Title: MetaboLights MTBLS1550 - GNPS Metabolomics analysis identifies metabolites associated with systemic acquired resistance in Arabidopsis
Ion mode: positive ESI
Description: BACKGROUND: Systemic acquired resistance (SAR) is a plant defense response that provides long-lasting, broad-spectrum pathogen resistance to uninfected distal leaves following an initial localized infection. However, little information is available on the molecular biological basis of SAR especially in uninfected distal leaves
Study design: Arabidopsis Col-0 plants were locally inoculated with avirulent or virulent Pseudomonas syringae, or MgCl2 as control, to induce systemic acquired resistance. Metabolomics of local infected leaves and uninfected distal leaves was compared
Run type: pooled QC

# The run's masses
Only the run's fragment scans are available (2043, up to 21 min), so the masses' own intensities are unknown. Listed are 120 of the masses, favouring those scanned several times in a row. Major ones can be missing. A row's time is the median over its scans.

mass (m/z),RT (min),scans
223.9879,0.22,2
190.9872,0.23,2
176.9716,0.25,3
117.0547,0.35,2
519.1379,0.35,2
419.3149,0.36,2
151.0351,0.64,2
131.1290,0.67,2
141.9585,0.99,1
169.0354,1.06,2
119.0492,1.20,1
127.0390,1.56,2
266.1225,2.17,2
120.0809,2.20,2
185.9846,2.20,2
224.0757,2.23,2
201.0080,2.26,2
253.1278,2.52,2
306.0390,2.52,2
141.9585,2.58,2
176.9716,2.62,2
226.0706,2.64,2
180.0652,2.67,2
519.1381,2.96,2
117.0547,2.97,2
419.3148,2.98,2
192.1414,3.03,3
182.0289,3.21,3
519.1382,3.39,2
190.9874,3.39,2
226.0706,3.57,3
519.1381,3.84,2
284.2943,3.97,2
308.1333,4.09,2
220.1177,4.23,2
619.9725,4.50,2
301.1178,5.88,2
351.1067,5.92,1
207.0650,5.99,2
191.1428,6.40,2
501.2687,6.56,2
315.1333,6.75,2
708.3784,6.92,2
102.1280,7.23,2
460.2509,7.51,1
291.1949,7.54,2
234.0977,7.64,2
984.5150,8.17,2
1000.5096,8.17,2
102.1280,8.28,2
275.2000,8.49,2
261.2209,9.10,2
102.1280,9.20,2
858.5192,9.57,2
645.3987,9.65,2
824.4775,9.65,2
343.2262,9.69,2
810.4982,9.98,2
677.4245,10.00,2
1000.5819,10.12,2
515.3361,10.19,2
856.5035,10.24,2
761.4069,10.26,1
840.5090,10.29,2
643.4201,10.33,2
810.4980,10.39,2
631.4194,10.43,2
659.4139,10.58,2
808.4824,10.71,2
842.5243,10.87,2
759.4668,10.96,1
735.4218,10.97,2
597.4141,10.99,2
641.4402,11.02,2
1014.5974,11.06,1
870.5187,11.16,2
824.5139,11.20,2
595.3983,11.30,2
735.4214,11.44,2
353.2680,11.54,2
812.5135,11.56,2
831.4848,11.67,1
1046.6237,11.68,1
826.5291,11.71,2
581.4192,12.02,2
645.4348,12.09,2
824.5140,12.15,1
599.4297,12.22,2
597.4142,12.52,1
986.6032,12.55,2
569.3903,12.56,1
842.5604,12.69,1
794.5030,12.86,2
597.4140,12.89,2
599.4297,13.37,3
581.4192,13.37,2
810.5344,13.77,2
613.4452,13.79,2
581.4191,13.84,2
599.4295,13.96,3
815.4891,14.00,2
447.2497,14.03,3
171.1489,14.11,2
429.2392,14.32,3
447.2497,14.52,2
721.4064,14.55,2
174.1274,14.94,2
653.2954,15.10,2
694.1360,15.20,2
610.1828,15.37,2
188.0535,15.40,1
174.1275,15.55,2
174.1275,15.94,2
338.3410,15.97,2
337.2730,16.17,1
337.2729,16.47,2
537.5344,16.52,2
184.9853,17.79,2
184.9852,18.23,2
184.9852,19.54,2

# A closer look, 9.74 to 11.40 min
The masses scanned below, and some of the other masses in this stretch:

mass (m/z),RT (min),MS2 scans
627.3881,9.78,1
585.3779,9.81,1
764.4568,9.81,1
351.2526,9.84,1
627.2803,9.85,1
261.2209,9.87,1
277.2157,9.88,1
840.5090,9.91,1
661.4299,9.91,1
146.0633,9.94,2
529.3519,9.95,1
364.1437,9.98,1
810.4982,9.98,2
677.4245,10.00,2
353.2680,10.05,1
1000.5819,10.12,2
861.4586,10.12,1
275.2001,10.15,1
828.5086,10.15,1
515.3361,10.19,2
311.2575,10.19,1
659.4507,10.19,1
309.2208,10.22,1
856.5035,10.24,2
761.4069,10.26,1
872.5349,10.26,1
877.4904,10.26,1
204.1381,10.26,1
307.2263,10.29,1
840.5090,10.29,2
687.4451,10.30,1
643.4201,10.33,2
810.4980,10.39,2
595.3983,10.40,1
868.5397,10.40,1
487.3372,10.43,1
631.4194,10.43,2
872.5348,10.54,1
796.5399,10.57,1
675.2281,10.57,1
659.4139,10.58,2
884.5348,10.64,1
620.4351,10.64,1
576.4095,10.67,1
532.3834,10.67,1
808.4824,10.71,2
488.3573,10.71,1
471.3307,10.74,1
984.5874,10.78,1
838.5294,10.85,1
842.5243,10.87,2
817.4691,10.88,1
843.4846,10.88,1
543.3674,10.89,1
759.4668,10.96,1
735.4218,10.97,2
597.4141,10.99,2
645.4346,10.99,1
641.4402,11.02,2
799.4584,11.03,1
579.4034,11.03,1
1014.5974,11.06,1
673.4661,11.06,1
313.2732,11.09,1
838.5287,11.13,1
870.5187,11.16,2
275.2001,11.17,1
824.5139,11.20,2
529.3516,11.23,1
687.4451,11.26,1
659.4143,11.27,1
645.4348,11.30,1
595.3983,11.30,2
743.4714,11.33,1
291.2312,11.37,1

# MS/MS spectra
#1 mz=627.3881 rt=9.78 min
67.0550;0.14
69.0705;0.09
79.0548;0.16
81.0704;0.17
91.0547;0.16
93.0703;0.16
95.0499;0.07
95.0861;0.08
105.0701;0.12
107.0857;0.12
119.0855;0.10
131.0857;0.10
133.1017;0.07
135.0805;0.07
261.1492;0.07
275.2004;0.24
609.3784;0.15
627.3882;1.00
Ion formula C37H55O8+; adduct and structure open. This ion alone may not settle the call.
Peak assignments: 67.0550 = C5H7+; 69.0705 = C5H9+; 79.0548 = C6H7+; 81.0704 = C6H9+; 91.0547 = C7H7+; 93.0703 = C7H9+; 95.0499 = C6H7O+; 95.0861 = C7H11+; 105.0701 = C8H9+; 107.0857 = C8H11+; 119.0855 = C9H11+; 131.0857 = C10H11+; 133.1017 = C10H13+; 135.0805 = C9H11O+; 261.1492 = C16H21O3+; 275.2004 = C18H27O2+; 609.3784 = C37H53O7+ loss of H2O; 627.3882 = C37H55O8+ precursor

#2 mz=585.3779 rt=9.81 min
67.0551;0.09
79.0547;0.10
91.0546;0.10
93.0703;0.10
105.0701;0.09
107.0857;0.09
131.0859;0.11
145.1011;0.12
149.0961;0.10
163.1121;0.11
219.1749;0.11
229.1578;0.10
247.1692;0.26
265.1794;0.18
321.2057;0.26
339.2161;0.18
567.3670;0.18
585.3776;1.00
Ion formula C35H53O7+; adduct and structure open.
Peak assignments: 67.0551 = C5H7+; 79.0547 = C6H7+; 91.0546 = C7H7+; 93.0703 = C7H9+; 105.0701 = C8H9+; 107.0857 = C8H11+; 131.0859 = C10H11+; 145.1011 = C11H13+; 149.0961 = C10H13O+; 163.1121 = C11H15O+; 219.1749 = C15H23O+; 247.1692 = C16H23O2+; 265.1794 = C16H25O3+; 321.2057 = C19H29O4+; 339.2161 = C19H31O5+; 567.3670 = C35H51O6+ loss of H2O; 585.3776 = C35H53O7+ precursor

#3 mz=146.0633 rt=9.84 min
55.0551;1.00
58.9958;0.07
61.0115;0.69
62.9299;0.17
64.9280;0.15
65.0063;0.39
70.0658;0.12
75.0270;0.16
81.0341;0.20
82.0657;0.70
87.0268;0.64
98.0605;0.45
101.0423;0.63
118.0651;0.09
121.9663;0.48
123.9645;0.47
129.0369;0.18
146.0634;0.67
Tentatively 5-methylsulfinylpentyl nitrile, C[S+]([O-])CCCCC#N (C6H11NOS, [M+H]+).
Possible structures for C6H11NOS [M+H]+ (probability): 5-methylsulfinylpentyl nitrile, C[S+]([O-])CCCCC#N, p=54%; not listed, p=46%
Peak assignments: 55.0551 = C4H7+ loss of C2H5NOS; 58.9958 = C2H3S+ loss of C4H9NO; 61.0115 = C2H5S+ loss of C4H7NO; 65.0063 = CH5OS+ loss of C5H7N; 70.0658 = C4H8N+ loss of C2H4OS; 75.0270 = C3H7S+ loss of C3H5NO; 81.0341 = C5H5O+; 82.0657 = C5H8N+ loss of CH4OS; 87.0268 = C4H7S+ loss of C2H5NO; 98.0605 = C5H8NO+ loss of CH4S; 101.0423 = C5H9S+ loss of CH3NO; 129.0369 = C6H9OS+ loss of NH3; 146.0634 = C6H12NOS+ precursor

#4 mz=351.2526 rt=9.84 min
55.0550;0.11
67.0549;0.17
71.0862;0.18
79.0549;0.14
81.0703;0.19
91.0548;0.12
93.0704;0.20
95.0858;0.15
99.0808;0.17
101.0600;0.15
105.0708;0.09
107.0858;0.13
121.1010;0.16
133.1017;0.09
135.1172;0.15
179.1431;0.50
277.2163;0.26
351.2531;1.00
Ion formula C21H35O4+; adduct and structure open.
Peak assignments: 55.0550 = C4H7+; 67.0549 = C5H7+; 71.0862 = C5H11+; 79.0549 = C6H7+; 81.0703 = C6H9+; 91.0548 = C7H7+; 93.0704 = C7H9+; 95.0858 = C7H11+; 99.0808 = C6H11O+; 101.0600 = C5H9O2+; 105.0708 = C8H9+; 107.0858 = C8H11+; 121.1010 = C9H13+; 133.1017 = C10H13+; 135.1172 = C10H15+; 179.1431 = C12H19O+; 277.2163 = C18H29O2+ loss of C3H6O2; 351.2531 = C21H35O4+ precursor

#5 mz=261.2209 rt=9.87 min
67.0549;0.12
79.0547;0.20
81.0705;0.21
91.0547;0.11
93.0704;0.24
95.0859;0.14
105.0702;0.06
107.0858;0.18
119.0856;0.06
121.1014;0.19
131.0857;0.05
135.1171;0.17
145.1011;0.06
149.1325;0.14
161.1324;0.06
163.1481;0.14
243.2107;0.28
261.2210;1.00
Ion formula C18H29O+; adduct and structure open.
Peak assignments: 67.0549 = C5H7+; 79.0547 = C6H7+; 81.0705 = C6H9+; 91.0547 = C7H7+; 93.0704 = C7H9+; 95.0859 = C7H11+; 105.0702 = C8H9+; 107.0858 = C8H11+; 119.0856 = C9H11+; 121.1014 = C9H13+; 131.0857 = C10H11+; 135.1171 = C10H15+; 145.1011 = C11H13+; 149.1325 = C11H17+; 161.1324 = C12H17+; 163.1481 = C12H19+ loss of C6H10O; 243.2107 = C18H27+ loss of H2O; 261.2210 = C18H29O+ precursor

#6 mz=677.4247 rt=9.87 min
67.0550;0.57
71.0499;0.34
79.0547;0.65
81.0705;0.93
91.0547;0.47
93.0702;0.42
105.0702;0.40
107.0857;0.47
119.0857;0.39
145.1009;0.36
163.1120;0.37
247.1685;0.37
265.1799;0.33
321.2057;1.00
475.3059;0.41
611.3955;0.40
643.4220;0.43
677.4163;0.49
Ion formula probably C38H61O10+.
Peak assignments: 67.0550 = C5H7+; 71.0499 = C4H7O+; 79.0547 = C6H7+; 81.0705 = C6H9+; 91.0547 = C7H7+; 93.0702 = C7H9+; 105.0702 = C8H9+; 107.0857 = C8H11+; 119.0857 = C9H11+; 145.1009 = C11H13+; 163.1120 = C11H15O+; 265.1799 = C16H25O3+; 321.2057 = C19H29O4+; 475.3059 = C28H43O6+; 611.3955 = C37H55O7+

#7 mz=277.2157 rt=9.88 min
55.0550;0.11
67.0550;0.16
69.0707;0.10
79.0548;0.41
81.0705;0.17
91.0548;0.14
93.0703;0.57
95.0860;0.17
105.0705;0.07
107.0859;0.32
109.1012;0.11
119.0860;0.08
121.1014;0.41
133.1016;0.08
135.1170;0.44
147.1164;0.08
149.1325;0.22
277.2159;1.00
Ion formula C18H29O2+; adduct and structure open.
Peak assignments: 55.0550 = C4H7+; 67.0550 = C5H7+; 69.0707 = C5H9+; 79.0548 = C6H7+; 81.0705 = C6H9+; 91.0548 = C7H7+; 93.0703 = C7H9+; 95.0860 = C7H11+; 105.0705 = C8H9+; 107.0859 = C8H11+; 109.1012 = C8H13+; 119.0860 = C9H11+; 121.1014 = C9H13+; 133.1016 = C10H13+; 135.1170 = C10H15+; 147.1164 = C11H15+; 149.1325 = C11H17+; 277.2159 = C18H29O2+ precursor

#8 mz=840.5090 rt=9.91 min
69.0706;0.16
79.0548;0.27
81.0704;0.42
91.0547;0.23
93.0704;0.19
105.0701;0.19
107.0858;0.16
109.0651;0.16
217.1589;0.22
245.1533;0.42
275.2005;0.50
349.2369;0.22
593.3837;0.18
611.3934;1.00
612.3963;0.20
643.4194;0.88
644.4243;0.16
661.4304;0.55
Likely formula C44H70O14 ([M+NH4]+, ion C44H74NO14+).
Peak assignments: 69.0706 = C5H9+; 79.0548 = C6H7+; 81.0704 = C6H9+; 91.0547 = C7H7+; 93.0704 = C7H9+; 105.0701 = C8H9+; 107.0858 = C8H11+; 109.0651 = C7H9O+; 217.1589 = C15H21O+; 245.1533 = C16H21O2+; 275.2005 = C18H27O2+; 349.2369 = C21H33O4+; 643.4194 = C38H59O8+; 661.4304 = C38H61O9+

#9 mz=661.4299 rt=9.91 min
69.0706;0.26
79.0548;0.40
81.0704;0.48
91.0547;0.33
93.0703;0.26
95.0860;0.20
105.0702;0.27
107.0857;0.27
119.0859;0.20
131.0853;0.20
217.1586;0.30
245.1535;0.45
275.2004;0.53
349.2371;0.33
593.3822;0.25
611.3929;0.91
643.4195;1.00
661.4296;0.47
Ion formula C38H61O9+; adduct and structure open.
Possible structures for C38H60O9 [M+H]+ (probability): Saccharolidin A, CCCCCC1OCOC2(C)C=C(C)C=CC(=O)OC(C(C)C(O)C(C)C(=O)C=CC(C)C(C)O)C(OC)C=CC=C(C)CC1C2O, p=11%; not listed, p=89%
Peak assignments: 69.0706 = C5H9+; 79.0548 = C6H7+; 81.0704 = C6H9+; 91.0547 = C7H7+; 93.0703 = C7H9+; 95.0860 = C7H11+; 105.0702 = C8H9+; 107.0857 = C8H11+; 119.0859 = C9H11+; 131.0853 = C10H11+; 217.1586 = C15H21O+; 245.1535 = C16H21O2+; 275.2004 = C18H27O2+; 349.2371 = C21H33O4+; 643.4195 = C38H59O8+ loss of H2O; 661.4296 = C38H61O9+ precursor

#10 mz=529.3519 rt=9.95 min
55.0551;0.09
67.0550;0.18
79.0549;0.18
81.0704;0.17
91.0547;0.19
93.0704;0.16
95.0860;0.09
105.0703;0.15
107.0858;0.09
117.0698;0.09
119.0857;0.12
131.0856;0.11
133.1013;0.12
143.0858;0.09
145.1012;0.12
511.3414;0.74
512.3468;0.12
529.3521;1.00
Ion formula C32H49O6+; adduct and structure open.
Peak assignments: 55.0551 = C4H7+; 67.0550 = C5H7+; 79.0549 = C6H7+; 81.0704 = C6H9+; 91.0547 = C7H7+; 93.0704 = C7H9+; 95.0860 = C7H11+; 105.0703 = C8H9+; 107.0858 = C8H11+; 117.0698 = C9H9+; 119.0857 = C9H11+; 131.0856 = C10H11+; 133.1013 = C10H13+; 143.0858 = C11H11+; 145.1012 = C11H13+; 511.3414 = C32H47O5+ loss of H2O; 529.3521 = C32H49O6+ precursor

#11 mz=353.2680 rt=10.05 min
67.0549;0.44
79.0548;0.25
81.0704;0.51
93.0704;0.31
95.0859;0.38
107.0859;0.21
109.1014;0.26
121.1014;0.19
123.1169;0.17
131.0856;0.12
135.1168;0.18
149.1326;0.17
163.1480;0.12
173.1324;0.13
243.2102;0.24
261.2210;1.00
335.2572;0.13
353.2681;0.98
Ion formula C21H37O4+; adduct and structure open. Class: Fatty Acyls.
Peak assignments: 67.0549 = C5H7+; 79.0548 = C6H7+; 81.0704 = C6H9+; 93.0704 = C7H9+; 95.0859 = C7H11+; 107.0859 = C8H11+; 109.1014 = C8H13+; 121.1014 = C9H13+; 123.1169 = C9H15+; 131.0856 = C10H11+; 135.1168 = C10H15+; 149.1326 = C11H17+; 163.1480 = C12H19+; 173.1324 = C13H17+; 243.2102 = C18H27+; 261.2210 = C18H29O+ loss of C3H8O3; 353.2681 = C21H37O4+ precursor

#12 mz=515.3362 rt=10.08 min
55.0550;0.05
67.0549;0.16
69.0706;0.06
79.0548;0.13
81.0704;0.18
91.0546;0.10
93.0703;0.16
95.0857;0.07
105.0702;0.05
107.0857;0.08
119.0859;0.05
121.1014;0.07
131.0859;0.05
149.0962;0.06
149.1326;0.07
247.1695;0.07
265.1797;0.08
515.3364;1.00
Ion formula probably C31H47O6+.
Peak assignments: 55.0550 = C4H7+; 67.0549 = C5H7+; 69.0706 = C5H9+; 79.0548 = C6H7+; 81.0704 = C6H9+; 91.0546 = C7H7+; 93.0703 = C7H9+; 95.0857 = C7H11+; 105.0702 = C8H9+; 107.0857 = C8H11+; 119.0859 = C9H11+; 121.1014 = C9H13+; 131.0859 = C10H11+; 149.0962 = C10H13O+; 149.1326 = C11H17+; 247.1695 = C16H23O2+; 265.1797 = C16H25O3+; 515.3364 = C31H47O6+ precursor

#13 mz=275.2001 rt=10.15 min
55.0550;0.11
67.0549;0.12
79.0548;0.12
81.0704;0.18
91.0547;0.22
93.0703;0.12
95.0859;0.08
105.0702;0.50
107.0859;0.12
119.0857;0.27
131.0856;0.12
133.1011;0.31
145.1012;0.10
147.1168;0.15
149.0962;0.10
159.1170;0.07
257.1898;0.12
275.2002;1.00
Ion formula C18H27O2+; adduct and structure open.
Peak assignments: 55.0550 = C4H7+; 67.0549 = C5H7+; 79.0548 = C6H7+; 81.0704 = C6H9+; 91.0547 = C7H7+; 93.0703 = C7H9+; 95.0859 = C7H11+; 105.0702 = C8H9+; 107.0859 = C8H11+; 119.0857 = C9H11+; 131.0856 = C10H11+; 133.1011 = C10H13+; 145.1012 = C11H13+; 147.1168 = C11H15+; 149.0962 = C10H13O+; 159.1170 = C12H15+; 257.1898 = C18H25O+ loss of H2O; 275.2002 = C18H27O2+ precursor

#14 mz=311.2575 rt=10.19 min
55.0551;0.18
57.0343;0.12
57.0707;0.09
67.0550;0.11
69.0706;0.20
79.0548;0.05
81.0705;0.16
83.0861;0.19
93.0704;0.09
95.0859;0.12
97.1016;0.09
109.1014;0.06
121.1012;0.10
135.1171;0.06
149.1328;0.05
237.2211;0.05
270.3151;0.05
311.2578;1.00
Ion formula C19H35O3+; adduct and structure open.
Peak assignments: 55.0551 = C4H7+; 57.0343 = C3H5O+; 57.0707 = C4H9+; 67.0550 = C5H7+; 69.0706 = C5H9+; 79.0548 = C6H7+; 81.0705 = C6H9+; 83.0861 = C6H11+; 93.0704 = C7H9+; 95.0859 = C7H11+; 97.1016 = C7H13+; 109.1014 = C8H13+; 121.1012 = C9H13+; 135.1171 = C10H15+; 149.1328 = C11H17+; 237.2211 = C16H29O+ loss of C3H6O2; 311.2578 = C19H35O3+ precursor

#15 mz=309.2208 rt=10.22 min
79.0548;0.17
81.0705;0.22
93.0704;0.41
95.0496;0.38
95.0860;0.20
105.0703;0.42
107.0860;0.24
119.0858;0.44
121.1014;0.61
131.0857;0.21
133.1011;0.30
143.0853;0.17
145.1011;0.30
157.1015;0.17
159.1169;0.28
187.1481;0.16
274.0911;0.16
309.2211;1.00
Ion formula C22H29O+; adduct and structure open.
Peak assignments: 79.0548 = C6H7+; 81.0705 = C6H9+; 93.0704 = C7H9+; 95.0496 = C6H7O+; 95.0860 = C7H11+; 105.0703 = C8H9+; 107.0860 = C8H11+; 119.0858 = C9H11+; 121.1014 = C9H13+; 131.0857 = C10H11+; 133.1011 = C10H13+; 143.0853 = C11H11+; 145.1011 = C11H13+; 157.1015 = C12H13+; 159.1169 = C12H15+; 187.1481 = C14H19+; 309.2211 = C22H29O+ precursor

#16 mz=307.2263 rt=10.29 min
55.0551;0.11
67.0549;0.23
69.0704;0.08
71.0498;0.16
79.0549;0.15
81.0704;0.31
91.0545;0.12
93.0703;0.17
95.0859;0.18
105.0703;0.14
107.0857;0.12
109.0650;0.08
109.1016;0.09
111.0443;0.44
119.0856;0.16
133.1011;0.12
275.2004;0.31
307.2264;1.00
Ion formula C19H31O3+; adduct and structure open.
Possible structures for C19H30O3 [M+H]+ (probability): CCC=CCC1C(=O)C=CC1CCCCCCCC(=O)OC, p=10%; not listed, p=90%
Peak assignments: 55.0551 = C4H7+; 67.0549 = C5H7+; 69.0704 = C5H9+; 71.0498 = C4H7O+; 79.0549 = C6H7+; 81.0704 = C6H9+; 91.0545 = C7H7+; 93.0703 = C7H9+; 95.0859 = C7H11+; 105.0703 = C8H9+; 107.0857 = C8H11+; 109.0650 = C7H9O+; 109.1016 = C8H13+; 111.0443 = C6H7O2+; 119.0856 = C9H11+; 133.1011 = C10H13+; 275.2004 = C18H27O2+ loss of CH4O; 307.2264 = C19H31O3+ precursor

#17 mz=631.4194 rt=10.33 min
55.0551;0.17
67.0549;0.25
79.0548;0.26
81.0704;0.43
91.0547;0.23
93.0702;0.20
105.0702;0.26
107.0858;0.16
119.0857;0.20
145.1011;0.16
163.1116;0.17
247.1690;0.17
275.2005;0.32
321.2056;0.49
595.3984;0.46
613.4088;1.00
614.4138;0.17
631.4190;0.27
Ion formula probably C37H59O8+.
Peak assignments: 55.0551 = C4H7+; 67.0549 = C5H7+; 79.0548 = C6H7+; 81.0704 = C6H9+; 91.0547 = C7H7+; 93.0702 = C7H9+; 105.0702 = C8H9+; 107.0858 = C8H11+; 119.0857 = C9H11+; 145.1011 = C11H13+; 163.1116 = C11H15O+; 247.1690 = C16H23O2+; 275.2005 = C18H27O2+; 321.2056 = C19H29O4+; 595.3984 = C37H55O6+ loss of 2 H2O; 613.4088 = C37H57O7+ loss of H2O; 631.4190 = C37H59O8+ precursor

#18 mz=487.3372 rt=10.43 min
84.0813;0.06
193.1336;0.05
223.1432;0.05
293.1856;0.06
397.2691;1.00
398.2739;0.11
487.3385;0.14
Formula candidates: C25H47N2O7+, score 0.57. Assuming C25H47N2O7+: peaks explained: 397.2691 C21H37N2O5+, 193.1336 C11H17N2O+, 84.0813 C5H10N+. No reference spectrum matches.

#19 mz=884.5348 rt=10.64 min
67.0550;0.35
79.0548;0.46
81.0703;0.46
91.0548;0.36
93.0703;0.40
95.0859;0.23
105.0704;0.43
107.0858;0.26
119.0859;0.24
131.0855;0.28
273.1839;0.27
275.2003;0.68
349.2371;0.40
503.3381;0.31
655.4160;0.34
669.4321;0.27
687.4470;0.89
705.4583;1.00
Ion formula probably C46H78NO15+.
Peak assignments: 67.0550 = C5H7+; 79.0548 = C6H7+; 81.0703 = C6H9+; 91.0548 = C7H7+; 93.0703 = C7H9+; 95.0859 = C7H11+; 105.0704 = C8H9+; 107.0858 = C8H11+; 119.0859 = C9H11+; 131.0855 = C10H11+; 275.2003 = C18H27O2+; 349.2371 = C21H33O4+; 503.3381 = C30H47O6+; 687.4470 = C40H63O9+; 705.4583 = C40H65O10+

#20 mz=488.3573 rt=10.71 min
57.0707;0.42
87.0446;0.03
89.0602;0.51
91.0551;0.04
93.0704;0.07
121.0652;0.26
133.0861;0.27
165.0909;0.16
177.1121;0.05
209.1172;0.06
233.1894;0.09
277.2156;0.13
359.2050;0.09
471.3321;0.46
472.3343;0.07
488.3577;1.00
[M+NH4]+ of C26H46O7, probably CC(C)(C)CC(C)(C)c1ccc(OCCOCCOCCOCCOCCOCCO)cc1. Class: Benzene and substituted derivatives.
Possible structures for C26H46O7 [M+NH4]+ (probability): CC(C)(C)CC(C)(C)c1ccc(OCCOCCOCCOCCOCCOCCO)cc1, p=77%; not listed, p=23%
Peak assignments: 57.0707 = C4H9+ (piece *C(C)(C)C); 87.0446 = C4H7O2+; 91.0551 = C7H7+; 93.0704 = C7H9+; 121.0652 = C8H9O+; 165.0909 = C10H13O2+; 209.1172 = C12H17O3+; 471.3321 = C26H47O7+ loss of NH3; 488.3577 = C26H50NO7+ precursor

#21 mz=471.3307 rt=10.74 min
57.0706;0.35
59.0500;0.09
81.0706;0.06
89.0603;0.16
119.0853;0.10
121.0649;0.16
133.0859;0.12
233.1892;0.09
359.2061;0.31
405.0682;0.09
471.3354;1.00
Appears at about the same time as scan 20, and the two masses fit one molecule, C26H46O7, as [M+NH4]+ there and [M+H]+ here. Without that clue: Formula candidates: C26H47O7+, score 0.83. Top candidate: [M+H]+ of C26H46O7. Assuming C26H47O7+: fragment formulas: 359.2061 C18H31O7+, 121.0649 C8H9O+, 119.0853 C9H11+, 81.0706 C6H9+, 59.0500 C3H7O+, 57.0706 C4H9+. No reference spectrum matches.

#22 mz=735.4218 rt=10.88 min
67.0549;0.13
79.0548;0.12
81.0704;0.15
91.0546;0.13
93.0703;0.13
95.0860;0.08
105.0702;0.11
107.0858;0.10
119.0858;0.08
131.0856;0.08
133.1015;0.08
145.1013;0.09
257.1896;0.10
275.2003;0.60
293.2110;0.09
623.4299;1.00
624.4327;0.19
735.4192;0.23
Low-mass fragments fit 145.1013 C11H13+, 133.1015 C10H13+, 131.0856 C10H11+, 119.0858 C9H11+, 107.0858 C8H11+, 105.0702 C8H9+, 95.0860 C7H11+, 93.0703 C7H9+, 91.0546 C7H7+, 81.0704 C6H9+, 79.0548 C6H7+, 67.0549 C5H7+. Formula candidates: C40H64O10P+, score 0.31. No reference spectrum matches.

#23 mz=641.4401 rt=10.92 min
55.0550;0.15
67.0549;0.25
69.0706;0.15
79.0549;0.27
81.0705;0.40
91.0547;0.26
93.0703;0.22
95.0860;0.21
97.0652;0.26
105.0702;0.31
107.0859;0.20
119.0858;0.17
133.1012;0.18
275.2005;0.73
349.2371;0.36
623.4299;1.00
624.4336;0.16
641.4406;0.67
Ion formula probably C39H61O7+.
Peak assignments: 55.0550 = C4H7+; 67.0549 = C5H7+; 69.0706 = C5H9+; 79.0549 = C6H7+; 81.0705 = C6H9+; 91.0547 = C7H7+; 93.0703 = C7H9+; 95.0860 = C7H11+; 97.0652 = C6H9O+; 105.0702 = C8H9+; 107.0859 = C8H11+; 119.0858 = C9H11+; 133.1012 = C10H13+; 275.2005 = C18H27O2+; 349.2371 = C21H33O4+; 623.4299 = C39H59O6+ loss of H2O; 641.4406 = C39H61O7+ precursor

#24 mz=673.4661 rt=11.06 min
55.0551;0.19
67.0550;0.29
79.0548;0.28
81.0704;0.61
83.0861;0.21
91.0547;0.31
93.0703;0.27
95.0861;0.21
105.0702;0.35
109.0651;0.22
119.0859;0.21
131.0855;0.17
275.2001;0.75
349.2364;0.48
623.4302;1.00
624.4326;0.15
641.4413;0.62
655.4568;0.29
Ion formula probably C40H65O8+.
Peak assignments: 55.0551 = C4H7+; 67.0550 = C5H7+; 79.0548 = C6H7+; 81.0704 = C6H9+; 83.0861 = C6H11+; 91.0547 = C7H7+; 93.0703 = C7H9+; 95.0861 = C7H11+; 105.0702 = C8H9+; 109.0651 = C7H9O+; 119.0859 = C9H11+; 131.0855 = C10H11+; 275.2001 = C18H27O2+; 623.4302 = C39H59O6+; 641.4413 = C39H61O7+ loss of CH4O; 655.4568 = C40H63O7+ loss of H2O

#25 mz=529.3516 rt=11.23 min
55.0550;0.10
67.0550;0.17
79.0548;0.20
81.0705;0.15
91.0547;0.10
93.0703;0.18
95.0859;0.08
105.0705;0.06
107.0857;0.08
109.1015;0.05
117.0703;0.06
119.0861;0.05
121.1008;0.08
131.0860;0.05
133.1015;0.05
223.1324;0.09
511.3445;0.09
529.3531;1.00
Ion formula C32H49O6+; adduct and structure open.
Peak assignments: 55.0550 = C4H7+; 67.0550 = C5H7+; 79.0548 = C6H7+; 81.0705 = C6H9+; 91.0547 = C7H7+; 93.0703 = C7H9+; 95.0859 = C7H11+; 105.0705 = C8H9+; 107.0857 = C8H11+; 109.1015 = C8H13+; 117.0703 = C9H9+; 119.0861 = C9H11+; 121.1008 = C9H13+; 131.0860 = C10H11+; 133.1015 = C10H13+; 223.1324 = C13H19O3+; 511.3445 = C32H47O5+ loss of H2O; 529.3531 = C32H49O6+ precursor

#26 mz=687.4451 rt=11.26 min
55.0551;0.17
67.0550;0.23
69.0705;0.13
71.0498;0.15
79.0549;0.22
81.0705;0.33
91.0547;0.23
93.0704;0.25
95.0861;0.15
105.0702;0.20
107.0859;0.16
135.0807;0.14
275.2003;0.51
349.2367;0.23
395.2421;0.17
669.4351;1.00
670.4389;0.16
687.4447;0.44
Ion formula probably C40H63O9+.
Peak assignments: 55.0551 = C4H7+; 67.0550 = C5H7+; 69.0705 = C5H9+; 71.0498 = C4H7O+; 79.0549 = C6H7+; 81.0705 = C6H9+; 91.0547 = C7H7+; 93.0704 = C7H9+; 95.0861 = C7H11+; 105.0702 = C8H9+; 107.0859 = C8H11+; 135.0807 = C9H11O+; 275.2003 = C18H27O2+; 349.2367 = C21H33O4+; 395.2421 = C22H35O6+; 669.4351 = C40H61O8+ loss of H2O; 687.4447 = C40H63O9+ precursor

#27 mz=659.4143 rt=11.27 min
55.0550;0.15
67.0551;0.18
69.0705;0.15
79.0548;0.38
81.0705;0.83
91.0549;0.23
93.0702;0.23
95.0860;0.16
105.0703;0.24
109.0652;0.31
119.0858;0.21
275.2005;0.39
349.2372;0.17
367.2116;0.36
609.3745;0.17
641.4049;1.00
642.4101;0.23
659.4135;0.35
Ion formula C38H59O9+; adduct and structure open.
Peak assignments: 55.0550 = C4H7+; 67.0551 = C5H7+; 69.0705 = C5H9+; 79.0548 = C6H7+; 81.0705 = C6H9+; 91.0549 = C7H7+; 93.0702 = C7H9+; 95.0860 = C7H11+; 105.0703 = C8H9+; 109.0652 = C7H9O+; 119.0858 = C9H11+; 275.2005 = C18H27O2+; 349.2372 = C21H33O4+; 367.2116 = C20H31O6+; 641.4049 = C38H57O8+ loss of H2O; 659.4135 = C38H59O9+ precursor

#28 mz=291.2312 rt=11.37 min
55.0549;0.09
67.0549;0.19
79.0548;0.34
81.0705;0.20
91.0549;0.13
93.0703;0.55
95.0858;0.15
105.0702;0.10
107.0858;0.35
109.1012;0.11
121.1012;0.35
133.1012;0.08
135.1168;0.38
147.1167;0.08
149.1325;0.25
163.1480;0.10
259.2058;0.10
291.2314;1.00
Ion formula C19H31O2+; adduct and structure open. Class: Fatty Acyls.
Peak assignments: 55.0549 = C4H7+; 67.0549 = C5H7+; 79.0548 = C6H7+; 81.0705 = C6H9+; 91.0549 = C7H7+; 93.0703 = C7H9+; 95.0858 = C7H11+; 105.0702 = C8H9+; 107.0858 = C8H11+; 109.1012 = C8H13+; 121.1012 = C9H13+; 133.1012 = C10H13+; 135.1168 = C10H15+; 147.1167 = C11H15+; 149.1325 = C11H17+; 163.1480 = C12H19+; 259.2058 = C18H27O+ loss of CH4O; 291.2314 = C19H31O2+ precursor

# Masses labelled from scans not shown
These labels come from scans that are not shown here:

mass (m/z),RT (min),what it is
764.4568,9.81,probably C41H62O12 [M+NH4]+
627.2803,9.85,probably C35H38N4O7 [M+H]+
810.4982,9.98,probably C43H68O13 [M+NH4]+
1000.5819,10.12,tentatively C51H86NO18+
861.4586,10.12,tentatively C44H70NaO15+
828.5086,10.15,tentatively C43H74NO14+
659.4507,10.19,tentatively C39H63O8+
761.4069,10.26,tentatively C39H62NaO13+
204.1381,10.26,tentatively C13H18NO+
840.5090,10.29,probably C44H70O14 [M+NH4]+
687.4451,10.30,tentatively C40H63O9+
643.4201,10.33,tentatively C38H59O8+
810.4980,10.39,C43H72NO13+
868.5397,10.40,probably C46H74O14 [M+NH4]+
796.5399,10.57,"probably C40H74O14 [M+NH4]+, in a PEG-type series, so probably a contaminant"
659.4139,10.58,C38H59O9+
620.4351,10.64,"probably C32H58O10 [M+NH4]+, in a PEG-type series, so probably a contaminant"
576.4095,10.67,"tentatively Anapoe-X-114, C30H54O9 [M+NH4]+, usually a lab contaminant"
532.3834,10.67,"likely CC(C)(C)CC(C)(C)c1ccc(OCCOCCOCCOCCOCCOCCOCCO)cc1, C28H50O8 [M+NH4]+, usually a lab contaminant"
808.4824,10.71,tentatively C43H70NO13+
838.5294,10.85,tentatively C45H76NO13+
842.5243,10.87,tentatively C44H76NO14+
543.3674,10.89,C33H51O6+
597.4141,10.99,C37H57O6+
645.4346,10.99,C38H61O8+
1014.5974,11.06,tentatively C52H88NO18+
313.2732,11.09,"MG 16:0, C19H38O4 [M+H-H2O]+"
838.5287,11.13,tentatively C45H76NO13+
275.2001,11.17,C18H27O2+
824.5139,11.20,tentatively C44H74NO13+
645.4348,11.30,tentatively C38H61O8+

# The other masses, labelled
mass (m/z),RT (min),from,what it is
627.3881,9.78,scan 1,probably C37H55O8+
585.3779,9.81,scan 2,C35H53O7+
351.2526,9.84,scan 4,C21H35O4+
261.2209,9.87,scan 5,C18H29O+
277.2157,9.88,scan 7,C18H29O2+
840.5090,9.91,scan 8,probably C44H70O14 [M+NH4]+
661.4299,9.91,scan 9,C38H61O9+
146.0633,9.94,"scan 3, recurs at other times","tentatively 5-methylsulfinylpentyl nitrile, C6H11NOS [M+H]+ (perhaps background, or a peak's tail)"
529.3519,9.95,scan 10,C32H49O6+
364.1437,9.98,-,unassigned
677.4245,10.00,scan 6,tentatively C38H61O10+
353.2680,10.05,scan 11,C21H37O4+
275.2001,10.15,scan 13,C18H27O2+
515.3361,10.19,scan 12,tentatively C31H47O6+
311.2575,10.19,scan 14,C19H35O3+
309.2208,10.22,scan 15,C22H29O+
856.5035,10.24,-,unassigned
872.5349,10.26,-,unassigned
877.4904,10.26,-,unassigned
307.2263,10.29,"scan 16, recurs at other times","C19H31O3+ (perhaps background, or a peak's tail)"
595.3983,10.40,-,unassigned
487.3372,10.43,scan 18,unassigned
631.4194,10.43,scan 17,tentatively C37H59O8+
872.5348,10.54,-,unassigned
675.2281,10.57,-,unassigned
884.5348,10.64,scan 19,tentatively C46H78NO15+
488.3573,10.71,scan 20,"likely CC(C)(C)CC(C)(C)c1ccc(OCCOCCOCCOCCOCCOCCO)cc1, C26H46O7 [M+NH4]+, usually a lab contaminant"
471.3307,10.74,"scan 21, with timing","probably [M+H]+ of the molecule that gives 488.3573 (C26H46O7), usually a lab contaminant"
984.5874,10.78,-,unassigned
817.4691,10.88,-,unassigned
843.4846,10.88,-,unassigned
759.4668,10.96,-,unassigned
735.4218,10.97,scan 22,unassigned
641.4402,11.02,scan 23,tentatively C39H61O7+
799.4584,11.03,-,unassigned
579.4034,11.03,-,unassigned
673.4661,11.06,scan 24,tentatively C40H65O8+
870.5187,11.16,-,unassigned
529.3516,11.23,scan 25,C32H49O6+
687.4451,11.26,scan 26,tentatively C40H63O9+
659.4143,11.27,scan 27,C38H59O9+
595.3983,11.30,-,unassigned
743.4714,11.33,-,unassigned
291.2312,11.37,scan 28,C19H31O2+

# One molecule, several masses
- At 10.71 min, 2 masses probably come from one molecule, likely CC(C)(C)CC(C)(C)c1ccc(OCCOCCOCCOCCOCCOCCO)cc1 (C26H46O7), usually a lab contaminant: 488.3573 [M+NH4]+ and 471.3307 [M+H]+.